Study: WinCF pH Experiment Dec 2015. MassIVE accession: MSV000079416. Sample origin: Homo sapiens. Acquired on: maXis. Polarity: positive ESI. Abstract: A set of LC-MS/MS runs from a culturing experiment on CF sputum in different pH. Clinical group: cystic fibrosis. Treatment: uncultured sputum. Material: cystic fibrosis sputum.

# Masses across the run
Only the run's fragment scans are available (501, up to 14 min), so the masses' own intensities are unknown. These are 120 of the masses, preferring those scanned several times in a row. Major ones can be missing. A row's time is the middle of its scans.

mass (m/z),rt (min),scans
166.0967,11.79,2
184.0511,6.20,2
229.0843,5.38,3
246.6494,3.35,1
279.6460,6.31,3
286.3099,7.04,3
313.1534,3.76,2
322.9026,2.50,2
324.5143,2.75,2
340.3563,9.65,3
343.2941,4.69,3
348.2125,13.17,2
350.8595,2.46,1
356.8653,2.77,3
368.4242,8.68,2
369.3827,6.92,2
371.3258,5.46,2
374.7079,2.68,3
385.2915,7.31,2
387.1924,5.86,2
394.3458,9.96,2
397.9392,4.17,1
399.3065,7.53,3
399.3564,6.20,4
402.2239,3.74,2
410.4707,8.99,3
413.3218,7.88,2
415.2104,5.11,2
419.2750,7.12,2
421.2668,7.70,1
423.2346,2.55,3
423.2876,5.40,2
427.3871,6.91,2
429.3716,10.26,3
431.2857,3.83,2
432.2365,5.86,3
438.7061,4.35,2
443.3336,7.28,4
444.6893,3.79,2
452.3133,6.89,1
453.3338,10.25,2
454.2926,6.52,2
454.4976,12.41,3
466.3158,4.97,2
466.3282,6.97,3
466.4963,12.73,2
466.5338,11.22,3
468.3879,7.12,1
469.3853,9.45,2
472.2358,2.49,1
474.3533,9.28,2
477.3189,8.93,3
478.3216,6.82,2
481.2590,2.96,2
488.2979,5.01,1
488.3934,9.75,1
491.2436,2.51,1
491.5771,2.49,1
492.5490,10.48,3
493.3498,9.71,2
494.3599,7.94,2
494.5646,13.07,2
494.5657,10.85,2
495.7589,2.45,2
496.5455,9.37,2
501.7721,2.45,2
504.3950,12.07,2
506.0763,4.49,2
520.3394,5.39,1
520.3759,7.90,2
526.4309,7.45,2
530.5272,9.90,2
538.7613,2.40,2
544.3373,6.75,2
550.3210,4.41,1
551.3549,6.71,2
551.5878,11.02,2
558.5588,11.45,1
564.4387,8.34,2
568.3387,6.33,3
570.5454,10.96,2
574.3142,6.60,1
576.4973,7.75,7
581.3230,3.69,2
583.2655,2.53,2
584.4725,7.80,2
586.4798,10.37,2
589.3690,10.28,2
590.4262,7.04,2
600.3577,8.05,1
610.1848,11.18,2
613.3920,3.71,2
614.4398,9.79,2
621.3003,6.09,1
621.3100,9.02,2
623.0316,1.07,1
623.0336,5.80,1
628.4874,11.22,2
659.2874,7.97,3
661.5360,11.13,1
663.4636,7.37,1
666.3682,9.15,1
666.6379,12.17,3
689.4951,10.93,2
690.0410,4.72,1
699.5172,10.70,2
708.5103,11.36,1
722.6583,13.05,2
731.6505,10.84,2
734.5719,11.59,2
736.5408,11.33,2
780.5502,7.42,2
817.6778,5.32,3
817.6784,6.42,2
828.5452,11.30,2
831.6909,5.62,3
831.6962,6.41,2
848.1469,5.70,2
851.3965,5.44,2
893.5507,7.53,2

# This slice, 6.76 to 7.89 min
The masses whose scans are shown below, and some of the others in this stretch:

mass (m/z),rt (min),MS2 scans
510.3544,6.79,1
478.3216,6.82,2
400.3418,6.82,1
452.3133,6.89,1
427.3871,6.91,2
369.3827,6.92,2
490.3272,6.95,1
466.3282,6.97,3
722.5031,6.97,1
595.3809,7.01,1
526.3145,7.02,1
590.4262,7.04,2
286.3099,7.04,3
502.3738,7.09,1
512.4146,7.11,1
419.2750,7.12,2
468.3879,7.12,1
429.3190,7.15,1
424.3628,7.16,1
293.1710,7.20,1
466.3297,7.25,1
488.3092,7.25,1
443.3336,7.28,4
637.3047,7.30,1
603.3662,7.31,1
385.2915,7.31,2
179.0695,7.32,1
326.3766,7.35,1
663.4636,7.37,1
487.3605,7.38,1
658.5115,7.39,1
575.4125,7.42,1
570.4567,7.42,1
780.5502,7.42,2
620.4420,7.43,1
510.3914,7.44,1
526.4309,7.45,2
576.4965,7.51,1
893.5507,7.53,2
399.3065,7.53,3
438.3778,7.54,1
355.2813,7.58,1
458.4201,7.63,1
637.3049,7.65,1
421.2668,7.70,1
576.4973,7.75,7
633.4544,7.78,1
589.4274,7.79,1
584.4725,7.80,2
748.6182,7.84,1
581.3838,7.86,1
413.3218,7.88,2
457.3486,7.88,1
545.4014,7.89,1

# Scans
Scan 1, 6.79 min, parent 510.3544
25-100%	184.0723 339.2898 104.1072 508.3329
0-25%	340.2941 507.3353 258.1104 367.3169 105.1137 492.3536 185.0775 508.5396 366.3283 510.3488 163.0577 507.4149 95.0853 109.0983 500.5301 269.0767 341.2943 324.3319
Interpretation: Lipid: LPC 17:0 (C25H52NO7P, [M+H]+). The spectrum gives chain length, not branching or attachment site.
Assigned peaks:
95.0853: C7H11+
104.1072: C5H14NO+
184.0723: C5H15NO4P+
269.0767: C9H18O7P+
339.2898: C21H39O3+
367.3169: C23H43O3+
510.3488: precursor

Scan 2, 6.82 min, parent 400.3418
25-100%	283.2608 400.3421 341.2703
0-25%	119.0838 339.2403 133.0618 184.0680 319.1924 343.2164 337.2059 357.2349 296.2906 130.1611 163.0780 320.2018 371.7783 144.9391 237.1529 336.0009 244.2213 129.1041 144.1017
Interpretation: Tentative composition C23H46NO4+.

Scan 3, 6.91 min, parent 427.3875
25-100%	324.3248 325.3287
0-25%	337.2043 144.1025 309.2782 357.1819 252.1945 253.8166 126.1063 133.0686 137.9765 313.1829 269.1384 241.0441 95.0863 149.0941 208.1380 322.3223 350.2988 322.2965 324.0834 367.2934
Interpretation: Likely formula C25H50N2O3 ([M+H]+, ion C25H51N2O3+). Confidence 0.75.
Candidates for C25H50N2O3 [M+H]+, with the chance of each:
carboxymethyl-dimethyl-[3-(octadecanoylamino)propyl]azanium, CCCCCCCCCCCCCCCCCC(=O)NCCC[N+](C)(C)CC(=O)[O-]: 0.38
CC(C)CCCCCCCCCCCCCCC(=O)NCCC[N+](C)(C)CC(=O)[O-]: 0.06
something else: 0.56
Assigned peaks:
95.0863: C7H11+
144.1025: C7H14NO2+
309.2782: C20H37O2+ (loss of C5H14N2O)
324.3248: C21H42NO+ (loss of C4H9NO2)

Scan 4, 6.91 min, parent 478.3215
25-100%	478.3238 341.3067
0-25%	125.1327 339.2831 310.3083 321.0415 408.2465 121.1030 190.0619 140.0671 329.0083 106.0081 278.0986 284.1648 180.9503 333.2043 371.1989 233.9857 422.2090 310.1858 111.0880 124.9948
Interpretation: Small ions: 125.1327 C9H17+. No confident formula. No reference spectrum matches.

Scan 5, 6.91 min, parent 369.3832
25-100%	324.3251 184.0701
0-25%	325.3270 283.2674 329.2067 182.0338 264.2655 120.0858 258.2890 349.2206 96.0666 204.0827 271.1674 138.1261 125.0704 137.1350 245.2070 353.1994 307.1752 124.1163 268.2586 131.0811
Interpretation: Tentative composition C23H49N2O+. A better scan would help confirm this. Much of the strong signal is not assigned to this ion.

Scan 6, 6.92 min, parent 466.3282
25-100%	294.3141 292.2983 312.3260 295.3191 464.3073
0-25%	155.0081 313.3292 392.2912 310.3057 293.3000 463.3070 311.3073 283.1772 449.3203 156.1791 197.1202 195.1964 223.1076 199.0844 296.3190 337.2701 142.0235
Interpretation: Tentatively the lipid LPE O-18:1 (C23H48NO6P, [M+H]+). Confidence 0.58.
Assigned peaks:
223.1076: C9H20O4P+
292.2983: C20H38N+
294.3141: C20H40N+ (loss of C3H9O6P)
312.3260: C20H42NO+ (loss of C3H7O5P)
337.2701: C21H37O3+
392.2912: C20H43NO4P+ (loss of C3H6O2)

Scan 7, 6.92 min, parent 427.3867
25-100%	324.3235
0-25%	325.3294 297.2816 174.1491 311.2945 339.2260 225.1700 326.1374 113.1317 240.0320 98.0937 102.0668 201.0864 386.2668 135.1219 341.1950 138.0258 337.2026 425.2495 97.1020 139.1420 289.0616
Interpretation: Likely formula C25H50N2O3 ([M+H]+, ion C25H51N2O3+). Confidence 0.91. Likely class: Carboxylic acids and derivatives.
Candidates for C25H50N2O3 [M+H]+, with the chance of each:
carboxymethyl-dimethyl-[3-(octadecanoylamino)propyl]azanium, CCCCCCCCCCCCCCCCCC(=O)NCCC[N+](C)(C)CC(=O)[O-]: 0.38
CC(C)CCCCCCCCCCCCCCC(=O)NCCC[N+](C)(C)CC(=O)[O-]: 0.06
something else: 0.56
Assigned peaks:
113.1317: C8H17+
174.1491: C9H20NO2+
311.2945: C20H39O2+ (loss of C5H12N2O)
324.3235: C21H42NO+ (loss of C4H9NO2)

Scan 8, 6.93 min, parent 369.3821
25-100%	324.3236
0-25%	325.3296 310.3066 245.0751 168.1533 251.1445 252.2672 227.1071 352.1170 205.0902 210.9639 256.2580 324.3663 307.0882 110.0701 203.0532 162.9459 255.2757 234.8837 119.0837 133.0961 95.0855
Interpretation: Likely formula C23H48N2O ([M+H]+, ion C23H49N2O+). Confidence 0.87.
Candidates for C23H48N2O [M+H]+, with the chance of each:
Stearamidopropyl dimethylamine, CCCCCCCCCCCCCCCCCC(=O)NCCCN(C)C: 0.43
N-[3-(dimethylamino)propyl]-16-methylheptadecanamide, CC(C)CCCCCCCCCCCCCCC(=O)NCCCN(C)C: 0.13
something else: 0.44
Assigned peaks:
95.0855: C7H11+
252.2672: C17H34N+ (loss of C6H15NO)
324.3236: C21H42NO+ (loss of C2H7N)

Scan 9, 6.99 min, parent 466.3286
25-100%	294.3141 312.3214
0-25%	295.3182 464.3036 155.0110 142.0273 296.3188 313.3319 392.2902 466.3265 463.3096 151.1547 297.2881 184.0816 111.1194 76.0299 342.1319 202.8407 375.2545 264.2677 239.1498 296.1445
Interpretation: Likely the lipid LPE O-18:1 (C23H48NO6P, [M+H]+). A better scan would help confirm this. Confidence 0.75.
Assigned peaks:
294.3141: C20H40N+ (loss of C3H9O6P)
392.2902: C20H43NO4P+ (loss of C3H6O2)
466.3265: precursor

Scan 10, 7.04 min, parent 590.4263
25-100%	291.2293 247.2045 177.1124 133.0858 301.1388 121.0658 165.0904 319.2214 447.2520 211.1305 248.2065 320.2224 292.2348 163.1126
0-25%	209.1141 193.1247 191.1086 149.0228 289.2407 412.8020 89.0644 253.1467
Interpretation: Tentative composition C31H60NO9+. A better scan would help confirm this. Confidence 0.74.
Assigned peaks:
149.0228: C8H5O3+
165.0904: C10H13O2+
247.2045: C17H27O+
253.1467: C17H19NO+•
289.2407: C19H31NO+•
291.2293: C19H31O2+
320.2224: C19H30NO3+

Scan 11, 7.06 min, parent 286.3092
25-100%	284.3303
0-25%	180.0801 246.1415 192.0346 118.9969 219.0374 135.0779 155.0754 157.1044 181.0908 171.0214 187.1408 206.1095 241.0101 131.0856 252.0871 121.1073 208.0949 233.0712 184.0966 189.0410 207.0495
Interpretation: Tentative composition C18H40NO+. Much of the strong signal is not assigned to this ion.

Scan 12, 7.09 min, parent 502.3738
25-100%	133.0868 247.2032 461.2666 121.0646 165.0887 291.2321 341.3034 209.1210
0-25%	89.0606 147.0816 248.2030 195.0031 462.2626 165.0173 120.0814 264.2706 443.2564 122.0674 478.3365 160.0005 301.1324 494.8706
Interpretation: Tentative composition C27H52NO7+. A better scan would help confirm this.

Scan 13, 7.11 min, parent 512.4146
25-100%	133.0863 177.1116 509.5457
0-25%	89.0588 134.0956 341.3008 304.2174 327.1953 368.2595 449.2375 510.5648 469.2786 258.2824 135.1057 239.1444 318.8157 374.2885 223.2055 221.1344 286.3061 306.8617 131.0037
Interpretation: Tentative composition C26H58NO8+.

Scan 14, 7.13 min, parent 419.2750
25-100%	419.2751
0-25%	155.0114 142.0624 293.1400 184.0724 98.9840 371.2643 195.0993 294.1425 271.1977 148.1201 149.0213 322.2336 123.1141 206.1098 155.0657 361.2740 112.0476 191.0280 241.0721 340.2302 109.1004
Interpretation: Small ions: 109.1004 C8H13+. No confident formula. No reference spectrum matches.

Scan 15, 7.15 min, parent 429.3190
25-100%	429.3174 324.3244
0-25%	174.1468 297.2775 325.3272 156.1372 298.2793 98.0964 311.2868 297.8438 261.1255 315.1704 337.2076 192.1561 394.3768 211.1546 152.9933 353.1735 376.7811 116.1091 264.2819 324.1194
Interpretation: Precursor loses C5H8O4 to 297.2775. Small ions: 98.0964 C6H12N+. No confident formula. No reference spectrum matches.

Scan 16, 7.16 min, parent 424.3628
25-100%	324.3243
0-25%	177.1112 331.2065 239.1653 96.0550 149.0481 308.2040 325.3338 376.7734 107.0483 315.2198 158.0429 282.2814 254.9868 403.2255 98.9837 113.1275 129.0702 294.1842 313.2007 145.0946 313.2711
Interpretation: Small ions: 129.0702 C10H9+. No confident formula. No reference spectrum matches.

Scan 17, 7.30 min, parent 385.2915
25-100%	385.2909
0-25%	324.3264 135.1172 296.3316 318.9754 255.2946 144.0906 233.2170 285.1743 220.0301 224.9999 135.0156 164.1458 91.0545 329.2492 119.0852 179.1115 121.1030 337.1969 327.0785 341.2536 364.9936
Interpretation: Small ions: 135.1172 C10H15+, 119.0852 C9H11+, 91.0545 C7H7+. No confident formula. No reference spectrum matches.

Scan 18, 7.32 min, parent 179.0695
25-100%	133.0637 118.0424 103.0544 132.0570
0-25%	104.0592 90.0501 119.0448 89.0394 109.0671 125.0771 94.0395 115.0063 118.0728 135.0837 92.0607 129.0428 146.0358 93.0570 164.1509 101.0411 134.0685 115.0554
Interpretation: Likely formula C10H10O3 ([M+H]+, ion C10H11O3+).

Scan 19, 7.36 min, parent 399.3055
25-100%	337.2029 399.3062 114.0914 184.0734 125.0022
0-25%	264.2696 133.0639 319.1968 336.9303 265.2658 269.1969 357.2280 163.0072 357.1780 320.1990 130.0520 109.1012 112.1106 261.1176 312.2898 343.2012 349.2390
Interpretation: Small ions: 114.0914 C6H12NO+, 112.1106 C7H14N+, 109.1012 C8H13+. No confident formula. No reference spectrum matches.

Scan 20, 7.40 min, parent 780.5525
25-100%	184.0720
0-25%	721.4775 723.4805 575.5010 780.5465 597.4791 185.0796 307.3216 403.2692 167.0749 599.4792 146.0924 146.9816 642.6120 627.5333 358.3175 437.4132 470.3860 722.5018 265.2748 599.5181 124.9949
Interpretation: Likely formula C44H78NO8P ([M+H]+, ion C44H79NO8P+). Confidence 0.82.
Assigned peaks:
184.0720: C5H15NO4P+
185.0796: C9H13O4+
437.4132: C32H53+
575.5010: C37H67O4+
627.5333: C41H71O4+ (loss of C3H8NO4P)
721.4775: C41H70O8P+ (loss of C3H9N)
723.4805: C40H70NO8P+•
780.5465: precursor

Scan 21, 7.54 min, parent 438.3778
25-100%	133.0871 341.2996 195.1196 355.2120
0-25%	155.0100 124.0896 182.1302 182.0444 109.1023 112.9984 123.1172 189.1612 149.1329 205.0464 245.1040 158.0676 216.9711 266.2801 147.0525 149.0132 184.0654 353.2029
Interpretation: Small ions: 149.1329 C11H17+, 123.1172 C9H15+. No confident formula. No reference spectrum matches.

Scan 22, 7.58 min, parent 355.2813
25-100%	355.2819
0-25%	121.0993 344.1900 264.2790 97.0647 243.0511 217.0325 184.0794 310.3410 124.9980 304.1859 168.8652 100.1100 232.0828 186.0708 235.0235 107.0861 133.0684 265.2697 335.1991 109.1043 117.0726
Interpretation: Tentative composition C21H39O4+.

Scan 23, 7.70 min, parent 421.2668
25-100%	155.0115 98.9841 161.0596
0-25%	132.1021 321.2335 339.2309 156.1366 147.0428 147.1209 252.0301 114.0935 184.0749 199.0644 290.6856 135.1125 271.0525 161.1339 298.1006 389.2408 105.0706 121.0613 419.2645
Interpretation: Precursor loses CH4O to 389.2408. Small ions: 132.1021 C6H14NO2+, 105.0706 C8H9+. No confident formula. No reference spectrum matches.

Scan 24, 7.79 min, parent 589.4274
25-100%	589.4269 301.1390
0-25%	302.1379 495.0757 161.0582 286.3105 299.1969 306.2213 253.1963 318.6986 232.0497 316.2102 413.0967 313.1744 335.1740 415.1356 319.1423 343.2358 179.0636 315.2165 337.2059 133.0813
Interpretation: Tentative composition C30H62NaO9+. Another ion of the same compound would help confirm this.

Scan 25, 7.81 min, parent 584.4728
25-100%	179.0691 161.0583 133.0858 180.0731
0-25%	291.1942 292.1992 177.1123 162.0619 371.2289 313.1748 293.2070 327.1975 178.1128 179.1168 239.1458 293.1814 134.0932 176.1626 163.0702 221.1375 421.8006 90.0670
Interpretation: Tentatively CCCCCCCCCCCCCCOCCOCCOCCOCCOCCOCCOCCOCCO or a related isomer (C30H62O9, [M+NH4]+). A better scan would help confirm this. Confidence 0.62.
Assigned peaks:
133.0858: C6H13O3+
161.0583: C10H9O2+
177.1123: C8H17O4+
179.0691: C10H11O3+
291.1942: C18H27O3+

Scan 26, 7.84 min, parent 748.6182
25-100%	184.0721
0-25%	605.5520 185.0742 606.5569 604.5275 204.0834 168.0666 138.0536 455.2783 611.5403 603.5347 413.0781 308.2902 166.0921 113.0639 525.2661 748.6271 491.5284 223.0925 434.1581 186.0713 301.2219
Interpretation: Lipid: PC O-34:0 (C42H86NO7P, [M+H]+).
Assigned peaks:
138.0536: C7H8NO2+
184.0721: C5H15NO4P+
605.5520: C39H73O4+
748.6271: precursor

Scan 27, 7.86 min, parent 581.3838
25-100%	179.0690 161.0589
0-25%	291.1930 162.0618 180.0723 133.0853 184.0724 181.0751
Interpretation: Ion formula C36H53O6+; adduct and structure open. Confidence 1.00.
Assigned peaks:
161.0589: C10H9O2+
179.0690: C10H11O3+
291.1930: C18H27O3+

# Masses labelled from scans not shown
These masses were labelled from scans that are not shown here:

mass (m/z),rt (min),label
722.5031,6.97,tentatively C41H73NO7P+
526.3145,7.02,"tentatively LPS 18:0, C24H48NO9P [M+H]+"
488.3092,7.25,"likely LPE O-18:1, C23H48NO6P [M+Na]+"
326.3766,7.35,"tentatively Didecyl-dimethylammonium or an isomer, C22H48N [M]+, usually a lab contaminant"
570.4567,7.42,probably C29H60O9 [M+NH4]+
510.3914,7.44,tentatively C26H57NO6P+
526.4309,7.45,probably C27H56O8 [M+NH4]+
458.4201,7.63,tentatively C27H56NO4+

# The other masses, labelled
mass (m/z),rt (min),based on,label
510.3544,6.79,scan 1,"LPC 17:0, C25H52NO7P [M+H]+"
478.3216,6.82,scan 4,unknown
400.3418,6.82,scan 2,tentatively C23H46NO4+
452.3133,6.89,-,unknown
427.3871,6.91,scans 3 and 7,probably C25H50N2O3 [M+H]+
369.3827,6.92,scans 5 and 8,probably C23H48N2O [M+H]+
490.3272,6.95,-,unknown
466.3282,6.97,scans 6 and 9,"likely LPE O-18:1, C23H48NO6P [M+H]+"
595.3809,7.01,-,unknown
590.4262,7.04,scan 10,tentatively C31H60NO9+
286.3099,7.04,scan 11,tentatively C18H40NO+ (the spectrum may be mixed)
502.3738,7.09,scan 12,tentatively C27H52NO7+
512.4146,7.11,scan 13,tentatively C26H58NO8+
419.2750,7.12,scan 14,unknown
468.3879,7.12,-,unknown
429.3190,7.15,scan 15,unknown
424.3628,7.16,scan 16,unknown
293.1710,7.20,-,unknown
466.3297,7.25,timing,probably [M+H]+ of the molecule that gives 488.3092 (likely LPE O-18:1)
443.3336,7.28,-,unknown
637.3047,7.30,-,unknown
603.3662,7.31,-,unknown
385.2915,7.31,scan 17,unknown
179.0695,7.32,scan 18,probably C10H10O3 [M+H]+
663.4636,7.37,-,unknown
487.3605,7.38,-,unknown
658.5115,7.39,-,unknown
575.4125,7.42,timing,probably [M+Na]+ of the molecule that gives 570.4567 (C29H60O9)
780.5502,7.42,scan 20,probably C44H78NO8P [M+H]+
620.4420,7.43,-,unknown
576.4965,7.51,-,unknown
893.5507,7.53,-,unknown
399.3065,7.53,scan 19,unknown
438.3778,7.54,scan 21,unknown
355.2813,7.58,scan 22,tentatively C21H39O4+
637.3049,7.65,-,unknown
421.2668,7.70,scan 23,unknown
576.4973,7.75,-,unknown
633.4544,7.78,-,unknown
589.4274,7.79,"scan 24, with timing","probably [M+Na]+ of the molecule that gives 584.4725 (tentatively CCCCCCCCCCCCCCOCCOCCOCCOCCOCCOCCOCCOCCO or an isomer), usually a lab contaminant"
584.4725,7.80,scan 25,"tentatively CCCCCCCCCCCCCCOCCOCCOCCOCCOCCOCCOCCOCCO or an isomer, C30H62O9 [M+NH4]+, usually a lab contaminant"
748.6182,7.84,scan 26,"PC O-34:0, C42H86NO7P [M+H]+"
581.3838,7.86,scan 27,C36H53O6+
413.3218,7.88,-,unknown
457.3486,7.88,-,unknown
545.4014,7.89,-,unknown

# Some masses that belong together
- At 7.25 min, 2 masses probably come from one molecule, likely LPE O-18:1 (C23H48NO6P): 488.3092 [M+Na]+ and 466.3297 [M+H]+.
- At 7.42 min, 2 masses probably come from one molecule, C29H60O9: 570.4567 [M+NH4]+ and 575.4125 [M+Na]+.
- At 7.80 min, 2 masses probably come from one molecule, tentatively CCCCCCCCCCCCCCOCCOCCOCCOCCOCCOCCOCCOCCO or an isomer (C30H62O9), usually a lab contaminant: 584.4725 [M+NH4]+ and 589.4274 [M+Na]+.